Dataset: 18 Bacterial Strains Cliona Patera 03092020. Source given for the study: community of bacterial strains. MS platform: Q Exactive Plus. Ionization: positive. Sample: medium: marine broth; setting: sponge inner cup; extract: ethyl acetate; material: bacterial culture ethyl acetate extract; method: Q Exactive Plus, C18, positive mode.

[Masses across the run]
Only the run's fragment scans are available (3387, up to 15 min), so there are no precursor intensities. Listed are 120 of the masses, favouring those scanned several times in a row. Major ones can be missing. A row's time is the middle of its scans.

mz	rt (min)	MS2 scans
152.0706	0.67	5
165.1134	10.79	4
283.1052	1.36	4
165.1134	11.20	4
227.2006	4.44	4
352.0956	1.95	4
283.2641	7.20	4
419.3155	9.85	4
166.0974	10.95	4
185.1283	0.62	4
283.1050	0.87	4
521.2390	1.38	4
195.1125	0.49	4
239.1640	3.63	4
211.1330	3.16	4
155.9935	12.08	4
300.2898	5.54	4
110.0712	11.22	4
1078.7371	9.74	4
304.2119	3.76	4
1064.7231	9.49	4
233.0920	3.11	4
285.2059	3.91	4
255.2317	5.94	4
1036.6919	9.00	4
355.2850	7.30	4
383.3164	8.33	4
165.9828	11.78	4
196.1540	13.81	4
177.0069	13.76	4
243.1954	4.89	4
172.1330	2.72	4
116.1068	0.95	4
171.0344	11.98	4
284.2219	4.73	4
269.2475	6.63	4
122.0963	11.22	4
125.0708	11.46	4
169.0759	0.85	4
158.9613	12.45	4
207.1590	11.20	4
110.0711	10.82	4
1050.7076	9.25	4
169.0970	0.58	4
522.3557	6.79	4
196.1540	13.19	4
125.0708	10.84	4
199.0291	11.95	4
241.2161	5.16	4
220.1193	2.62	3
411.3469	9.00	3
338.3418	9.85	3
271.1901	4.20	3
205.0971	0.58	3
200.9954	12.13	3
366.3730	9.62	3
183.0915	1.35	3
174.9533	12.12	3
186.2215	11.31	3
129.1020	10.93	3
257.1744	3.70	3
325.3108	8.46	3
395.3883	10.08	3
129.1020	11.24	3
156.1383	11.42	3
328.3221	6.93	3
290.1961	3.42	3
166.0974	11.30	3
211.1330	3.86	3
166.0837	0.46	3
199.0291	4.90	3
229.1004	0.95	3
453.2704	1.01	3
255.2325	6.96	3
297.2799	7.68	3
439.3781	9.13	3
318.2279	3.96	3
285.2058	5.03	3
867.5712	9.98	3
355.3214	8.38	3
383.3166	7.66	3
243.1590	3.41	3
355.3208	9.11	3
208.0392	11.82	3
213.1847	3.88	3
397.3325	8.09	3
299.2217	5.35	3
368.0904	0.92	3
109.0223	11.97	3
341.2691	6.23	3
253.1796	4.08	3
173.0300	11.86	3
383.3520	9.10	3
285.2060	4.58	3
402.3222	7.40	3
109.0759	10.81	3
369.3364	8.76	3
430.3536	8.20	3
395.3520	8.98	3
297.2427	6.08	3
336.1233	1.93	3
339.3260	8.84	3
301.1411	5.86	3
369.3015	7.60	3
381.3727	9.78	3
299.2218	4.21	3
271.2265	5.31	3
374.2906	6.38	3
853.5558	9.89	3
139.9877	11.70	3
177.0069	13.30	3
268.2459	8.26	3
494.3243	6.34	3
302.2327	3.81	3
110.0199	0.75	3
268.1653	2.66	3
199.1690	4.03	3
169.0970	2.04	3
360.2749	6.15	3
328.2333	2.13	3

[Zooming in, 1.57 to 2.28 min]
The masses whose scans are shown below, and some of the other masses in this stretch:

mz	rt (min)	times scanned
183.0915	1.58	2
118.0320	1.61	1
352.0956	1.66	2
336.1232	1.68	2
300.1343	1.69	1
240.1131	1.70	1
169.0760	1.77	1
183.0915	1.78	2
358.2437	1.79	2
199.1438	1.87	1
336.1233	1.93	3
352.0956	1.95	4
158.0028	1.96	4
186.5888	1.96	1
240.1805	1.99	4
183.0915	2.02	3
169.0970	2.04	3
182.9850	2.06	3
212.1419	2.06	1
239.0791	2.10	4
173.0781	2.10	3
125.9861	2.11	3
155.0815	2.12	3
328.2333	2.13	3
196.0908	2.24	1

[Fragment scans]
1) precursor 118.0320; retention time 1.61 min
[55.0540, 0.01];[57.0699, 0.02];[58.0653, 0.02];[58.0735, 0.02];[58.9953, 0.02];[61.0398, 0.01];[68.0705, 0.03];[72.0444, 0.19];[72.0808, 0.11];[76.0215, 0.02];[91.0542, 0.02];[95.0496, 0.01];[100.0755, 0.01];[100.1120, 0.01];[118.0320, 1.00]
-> Mass differences fit C2H2O to 76.0215. Fragments with one fitting formula: 72.0444 C3H6NO+, 58.0653 C3H8N+. Formula: undetermined. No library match.

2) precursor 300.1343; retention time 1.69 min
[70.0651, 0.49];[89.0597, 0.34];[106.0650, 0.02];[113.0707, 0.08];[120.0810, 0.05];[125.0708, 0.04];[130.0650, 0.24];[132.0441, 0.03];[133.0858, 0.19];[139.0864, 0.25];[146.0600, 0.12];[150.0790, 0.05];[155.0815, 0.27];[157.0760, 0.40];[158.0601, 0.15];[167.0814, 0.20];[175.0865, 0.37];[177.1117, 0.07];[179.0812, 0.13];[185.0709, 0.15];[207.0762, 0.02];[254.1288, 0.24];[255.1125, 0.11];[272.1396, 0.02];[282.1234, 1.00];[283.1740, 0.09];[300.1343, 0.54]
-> [M+H]+ of C16H17N3O3; a weak lead is O=C1C2CC3(O)c4ccccc4NC3N2C(=O)C2CCCN12 or something close to it. Class: Indoles and derivatives.
Fragment ions:
  m/z 70.0651 C4H8N+
  m/z 113.0707 C5H9N2O+
  m/z 120.0810 C8H10N+
  m/z 130.0650 C9H8N+
  m/z 139.0864 C7H11N2O+
  m/z 146.0600 C9H8NO+
  m/z 155.0815 C7H11N2O2+
  m/z 157.0760 C10H9N2+
  m/z 158.0601 C10H8NO+
  m/z 167.0814 C8H11N2O2+
  m/z 175.0865 C10H11N2O+
  m/z 179.0812 C9H11N2O2+
  m/z 185.0709 C11H9N2O+
  m/z 254.1288 C15H16N3O+
  m/z 255.1125 C15H15N2O2+
  m/z 282.1234 C16H16N3O2+
  m/z 300.1343 C16H18N3O3+ (precursor)

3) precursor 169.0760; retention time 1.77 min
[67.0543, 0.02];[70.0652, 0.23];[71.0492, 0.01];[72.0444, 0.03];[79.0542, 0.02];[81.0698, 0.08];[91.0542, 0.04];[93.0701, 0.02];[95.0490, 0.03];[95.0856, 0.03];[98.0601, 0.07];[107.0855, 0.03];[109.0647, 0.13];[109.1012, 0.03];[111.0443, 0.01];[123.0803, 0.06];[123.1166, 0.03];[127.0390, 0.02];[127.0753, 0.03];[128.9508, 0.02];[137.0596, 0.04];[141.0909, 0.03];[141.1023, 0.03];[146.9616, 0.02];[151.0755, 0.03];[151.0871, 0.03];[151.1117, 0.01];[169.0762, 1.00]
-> Tentative composition C11H9N2+. This spectrum alone may not be enough to confirm it.

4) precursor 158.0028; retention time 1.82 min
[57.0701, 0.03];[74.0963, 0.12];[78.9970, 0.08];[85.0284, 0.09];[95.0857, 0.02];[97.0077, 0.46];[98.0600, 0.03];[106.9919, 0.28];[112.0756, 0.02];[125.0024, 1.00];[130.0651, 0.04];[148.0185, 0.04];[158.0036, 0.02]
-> Fragments with one fitting formula: 85.0284 C4H5O2+. Formula: undetermined. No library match.

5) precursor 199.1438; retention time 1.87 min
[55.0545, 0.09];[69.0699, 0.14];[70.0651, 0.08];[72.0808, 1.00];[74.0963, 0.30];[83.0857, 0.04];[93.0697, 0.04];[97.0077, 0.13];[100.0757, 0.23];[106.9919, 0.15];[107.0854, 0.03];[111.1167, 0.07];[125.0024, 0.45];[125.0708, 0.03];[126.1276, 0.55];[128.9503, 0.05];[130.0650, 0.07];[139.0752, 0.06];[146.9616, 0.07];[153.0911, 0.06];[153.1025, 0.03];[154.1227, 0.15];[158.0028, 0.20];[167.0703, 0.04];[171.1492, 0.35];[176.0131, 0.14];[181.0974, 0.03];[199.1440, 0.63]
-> Tentative composition C10H19N2O2+.
Chance of each structure:
  3,6-Diisopropylpiperazine-2,5-dione, CC(C)C1NC(=O)C(C(C)C)NC1=O as [M+H]+ (35%)
  Valylvaline, CC(C)C(N)C(=O)NC(C(=O)O)C(C)C as [M+H-H2O]+ (4%)
  3-ethyl-3-methyl-6-propan-2-ylpiperazine-2,5-dione, CCC1(C)NC(=O)C(C(C)C)NC1=O as [M+H]+ (4%)
  none of these (57%)
Fragment ions:
  m/z 55.0545 C4H7+
  m/z 69.0699 C5H9+
  m/z 70.0651 C4H8N+
  m/z 72.0808 C4H10N+
  m/z 74.0963 C4H12N+
  m/z 93.0697 C7H9+
  m/z 100.0757 C5H10NO+
  m/z 111.1167 C8H15+
  m/z 126.1276 C8H16N+
  m/z 139.0752 C8H11O2+
  m/z 153.0911 C9H13O2+
  m/z 154.1227 C9H16NO+
  m/z 171.1492 C9H19N2O+
  m/z 199.1440 C10H19N2O2+ (precursor)

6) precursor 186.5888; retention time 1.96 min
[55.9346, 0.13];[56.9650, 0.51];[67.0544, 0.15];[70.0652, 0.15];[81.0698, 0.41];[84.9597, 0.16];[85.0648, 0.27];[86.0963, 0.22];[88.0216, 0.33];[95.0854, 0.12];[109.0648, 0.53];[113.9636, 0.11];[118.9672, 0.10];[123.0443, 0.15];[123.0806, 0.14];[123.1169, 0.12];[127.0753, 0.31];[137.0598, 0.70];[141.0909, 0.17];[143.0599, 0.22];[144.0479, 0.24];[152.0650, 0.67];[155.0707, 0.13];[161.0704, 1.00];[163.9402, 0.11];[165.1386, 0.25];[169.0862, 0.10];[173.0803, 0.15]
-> Formula: undetermined. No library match.

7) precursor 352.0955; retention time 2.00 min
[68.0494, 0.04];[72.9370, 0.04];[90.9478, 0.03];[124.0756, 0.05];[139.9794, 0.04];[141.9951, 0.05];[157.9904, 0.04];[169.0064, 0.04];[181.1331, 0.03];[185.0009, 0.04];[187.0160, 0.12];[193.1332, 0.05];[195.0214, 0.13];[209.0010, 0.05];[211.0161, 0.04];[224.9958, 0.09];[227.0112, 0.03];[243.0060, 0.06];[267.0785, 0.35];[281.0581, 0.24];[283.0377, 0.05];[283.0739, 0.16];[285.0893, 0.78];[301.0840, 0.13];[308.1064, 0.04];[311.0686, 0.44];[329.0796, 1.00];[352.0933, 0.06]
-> Likely iron adduct ion: FeC14H22N3O4+.

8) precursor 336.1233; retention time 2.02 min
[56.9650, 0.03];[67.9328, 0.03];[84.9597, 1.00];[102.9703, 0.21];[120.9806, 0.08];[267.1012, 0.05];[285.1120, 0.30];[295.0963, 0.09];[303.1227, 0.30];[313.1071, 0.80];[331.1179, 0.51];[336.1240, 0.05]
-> Likely calcium adduct ion: CaC14H22N3O4+.

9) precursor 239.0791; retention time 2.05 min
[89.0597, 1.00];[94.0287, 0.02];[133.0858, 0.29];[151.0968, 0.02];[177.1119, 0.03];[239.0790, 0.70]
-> Tentatively N-Acetyl-beta-oxotryptamine, CC(=O)NCC(=O)c1c[nH]c2ccccc12 (C12H12N2O2, [M+Na]+). This ion alone may not settle the call.

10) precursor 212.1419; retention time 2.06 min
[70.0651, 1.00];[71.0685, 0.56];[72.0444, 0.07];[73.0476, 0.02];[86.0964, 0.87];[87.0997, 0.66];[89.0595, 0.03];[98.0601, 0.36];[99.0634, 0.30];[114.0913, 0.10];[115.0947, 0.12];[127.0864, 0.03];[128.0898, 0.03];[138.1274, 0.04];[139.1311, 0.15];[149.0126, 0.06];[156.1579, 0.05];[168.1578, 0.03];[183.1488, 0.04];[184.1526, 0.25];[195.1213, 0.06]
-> Fragments with one fitting formula: 86.0964 C5H12N+, 70.0651 C4H8N+. Often a marker: 86.0964 (leucine or isoleucine immonium), 70.0651 (proline immonium); isomers are possible. Formula: undetermined. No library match.

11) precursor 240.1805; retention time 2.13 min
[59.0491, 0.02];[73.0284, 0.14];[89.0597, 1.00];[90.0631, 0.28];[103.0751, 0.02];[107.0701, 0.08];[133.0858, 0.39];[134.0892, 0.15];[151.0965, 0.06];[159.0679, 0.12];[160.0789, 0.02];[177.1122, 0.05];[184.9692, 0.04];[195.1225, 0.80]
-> [M+NH4]+ of C10H22O5; a weak lead is 3,6,9,12-Tetraoxatetradecan-1-ol, CCOCCOCCOCCOCCO or something close to it. Class: Organooxygen compounds.
Chance of each structure for C10H22O5 [M+NH4]+:
  3,6,9,12-Tetraoxatetradecan-1-ol, CCOCCOCCOCCOCCO (44%)
  none of these (56%)
Fragment ions:
  m/z 73.0284 C3H5O2+
  m/z 89.0597 C4H9O2+
  m/z 107.0701 C4H11O3+
  m/z 151.0965 C6H15O4+
  m/z 177.1122 C8H17O4+
  m/z 195.1225 C8H19O5+

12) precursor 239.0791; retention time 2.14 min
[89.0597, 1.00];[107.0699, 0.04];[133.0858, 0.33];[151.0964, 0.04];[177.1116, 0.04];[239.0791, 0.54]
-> Tentatively N-Acetyl-beta-oxotryptamine, CC(=O)NCC(=O)c1c[nH]c2ccccc12 (C12H12N2O2, [M+Na]+). Class: Indoles and derivatives. This ion alone may not settle the call.

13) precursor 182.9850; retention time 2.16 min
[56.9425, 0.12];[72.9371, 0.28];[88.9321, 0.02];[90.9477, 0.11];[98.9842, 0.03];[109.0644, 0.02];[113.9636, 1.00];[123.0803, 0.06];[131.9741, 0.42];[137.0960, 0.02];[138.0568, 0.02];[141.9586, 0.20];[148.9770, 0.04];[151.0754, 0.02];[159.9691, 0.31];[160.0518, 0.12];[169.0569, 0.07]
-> Likely inorganic or metal-containing ion.

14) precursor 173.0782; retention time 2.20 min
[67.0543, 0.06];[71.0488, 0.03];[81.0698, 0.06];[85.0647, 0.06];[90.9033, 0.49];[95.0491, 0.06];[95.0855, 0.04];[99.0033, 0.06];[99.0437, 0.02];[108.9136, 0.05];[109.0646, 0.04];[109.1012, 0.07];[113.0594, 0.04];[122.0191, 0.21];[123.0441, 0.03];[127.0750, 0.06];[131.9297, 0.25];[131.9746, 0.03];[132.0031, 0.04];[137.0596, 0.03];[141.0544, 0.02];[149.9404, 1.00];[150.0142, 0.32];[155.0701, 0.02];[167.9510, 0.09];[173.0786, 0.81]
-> Tentative composition C6H14NaO4+. Much of the strong signal is not assigned to this ion.

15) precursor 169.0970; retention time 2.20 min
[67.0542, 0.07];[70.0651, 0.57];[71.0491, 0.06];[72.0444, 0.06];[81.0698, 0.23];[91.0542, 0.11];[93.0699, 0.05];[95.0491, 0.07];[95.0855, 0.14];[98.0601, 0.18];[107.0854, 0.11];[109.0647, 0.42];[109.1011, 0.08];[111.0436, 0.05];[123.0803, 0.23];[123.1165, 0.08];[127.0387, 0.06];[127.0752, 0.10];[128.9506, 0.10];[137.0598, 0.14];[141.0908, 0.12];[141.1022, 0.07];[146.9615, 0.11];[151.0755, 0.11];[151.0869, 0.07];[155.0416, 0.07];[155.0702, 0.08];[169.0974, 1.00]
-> Tentatively Cyclo(-Ala-Pro), CC1N=C(O)C2CCCN2C1=O (C8H12N2O2, [M+H]+).
Chance of each structure for C8H12N2O2 [M+H]+:
  Cyclo(-Ala-Pro), CC1N=C(O)C2CCCN2C1=O (60%)
  none of these (40%)
Fragment ions:
  m/z 67.0542 C5H7+
  m/z 70.0651 C4H8N+
  m/z 71.0491 C4H7O+
  m/z 72.0444 C3H6NO+
  m/z 81.0698 C6H9+
  m/z 91.0542 C7H7+
  m/z 93.0699 C7H9+
  m/z 95.0491 C6H7O+
  m/z 95.0855 C7H11+
  m/z 98.0601 C5H8NO+
  m/z 109.0647 C7H9O+
  m/z 111.0436 C6H7O2+
  m/z 127.0752 C7H11O2+
  m/z 141.1022 C7H13N2O+
  m/z 151.0869 C8H11N2O+
  m/z 169.0974 C8H13N2O2+ (precursor)

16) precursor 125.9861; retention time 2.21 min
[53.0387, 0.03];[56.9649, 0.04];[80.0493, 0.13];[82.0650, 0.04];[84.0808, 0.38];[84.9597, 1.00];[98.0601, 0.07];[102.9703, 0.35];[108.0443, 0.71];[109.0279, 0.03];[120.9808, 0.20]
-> Likely calcium adduct ion: CaC3H4NO2+.

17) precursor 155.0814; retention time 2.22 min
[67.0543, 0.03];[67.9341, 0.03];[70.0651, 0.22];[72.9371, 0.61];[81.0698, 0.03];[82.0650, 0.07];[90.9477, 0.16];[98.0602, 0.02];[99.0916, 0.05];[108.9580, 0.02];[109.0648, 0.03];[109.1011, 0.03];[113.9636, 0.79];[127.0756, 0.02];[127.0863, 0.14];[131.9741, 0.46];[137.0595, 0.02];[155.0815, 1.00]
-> Composition C7H11N2O2+; not identified further. Much of the strong signal is not assigned to this ion.

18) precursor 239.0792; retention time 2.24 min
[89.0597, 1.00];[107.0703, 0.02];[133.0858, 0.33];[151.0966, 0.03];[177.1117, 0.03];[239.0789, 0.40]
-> Tentatively N-Acetyl-beta-oxotryptamine, CC(=O)NCC(=O)c1c[nH]c2ccccc12 (C12H12N2O2, [M+Na]+). Class: Indoles and derivatives. This ion alone may not settle the call.

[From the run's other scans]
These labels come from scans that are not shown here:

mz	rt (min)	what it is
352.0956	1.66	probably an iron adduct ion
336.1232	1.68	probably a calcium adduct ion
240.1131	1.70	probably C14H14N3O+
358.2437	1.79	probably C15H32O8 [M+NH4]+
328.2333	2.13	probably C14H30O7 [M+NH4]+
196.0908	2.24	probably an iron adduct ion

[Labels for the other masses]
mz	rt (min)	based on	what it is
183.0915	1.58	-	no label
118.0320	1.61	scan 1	no label
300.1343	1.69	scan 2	tentatively O=C1C2CC3(O)c4ccccc4NC3N2C(=O)C2CCCN12 or an isomer, C16H17N3O3 [M+H]+
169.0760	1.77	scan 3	tentatively C11H9N2+
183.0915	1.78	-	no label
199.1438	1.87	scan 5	tentatively C10H19N2O2+
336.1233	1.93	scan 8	probably a calcium adduct ion
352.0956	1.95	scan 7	probably an iron adduct ion
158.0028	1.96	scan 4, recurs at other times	no label (perhaps background, or a peak's tail)
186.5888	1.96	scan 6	no label
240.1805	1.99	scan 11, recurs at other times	tentatively 3,6,9,12-Tetraoxatetradecan-1-ol or an isomer, C10H22O5 [M+NH4]+, usually a lab contaminant (perhaps background, or a peak's tail)
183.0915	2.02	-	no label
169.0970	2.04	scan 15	tentatively Cyclo(-Ala-Pro), C8H12N2O2 [M+H]+
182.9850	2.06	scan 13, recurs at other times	probably an inorganic or metal-containing ion (perhaps background, or a peak's tail)
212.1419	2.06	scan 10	no label
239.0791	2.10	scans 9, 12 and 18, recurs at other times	tentatively N-Acetyl-beta-oxotryptamine, C12H12N2O2 [M+Na]+ (perhaps background, or a peak's tail)
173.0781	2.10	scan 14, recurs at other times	tentatively C6H14NaO4+ (the spectrum may be mixed) (perhaps background, or a peak's tail)
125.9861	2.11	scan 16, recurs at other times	probably a calcium adduct ion (perhaps background, or a peak's tail)
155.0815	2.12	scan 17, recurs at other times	probably C7H11N2O2+ (the spectrum may be mixed) (perhaps background, or a peak's tail)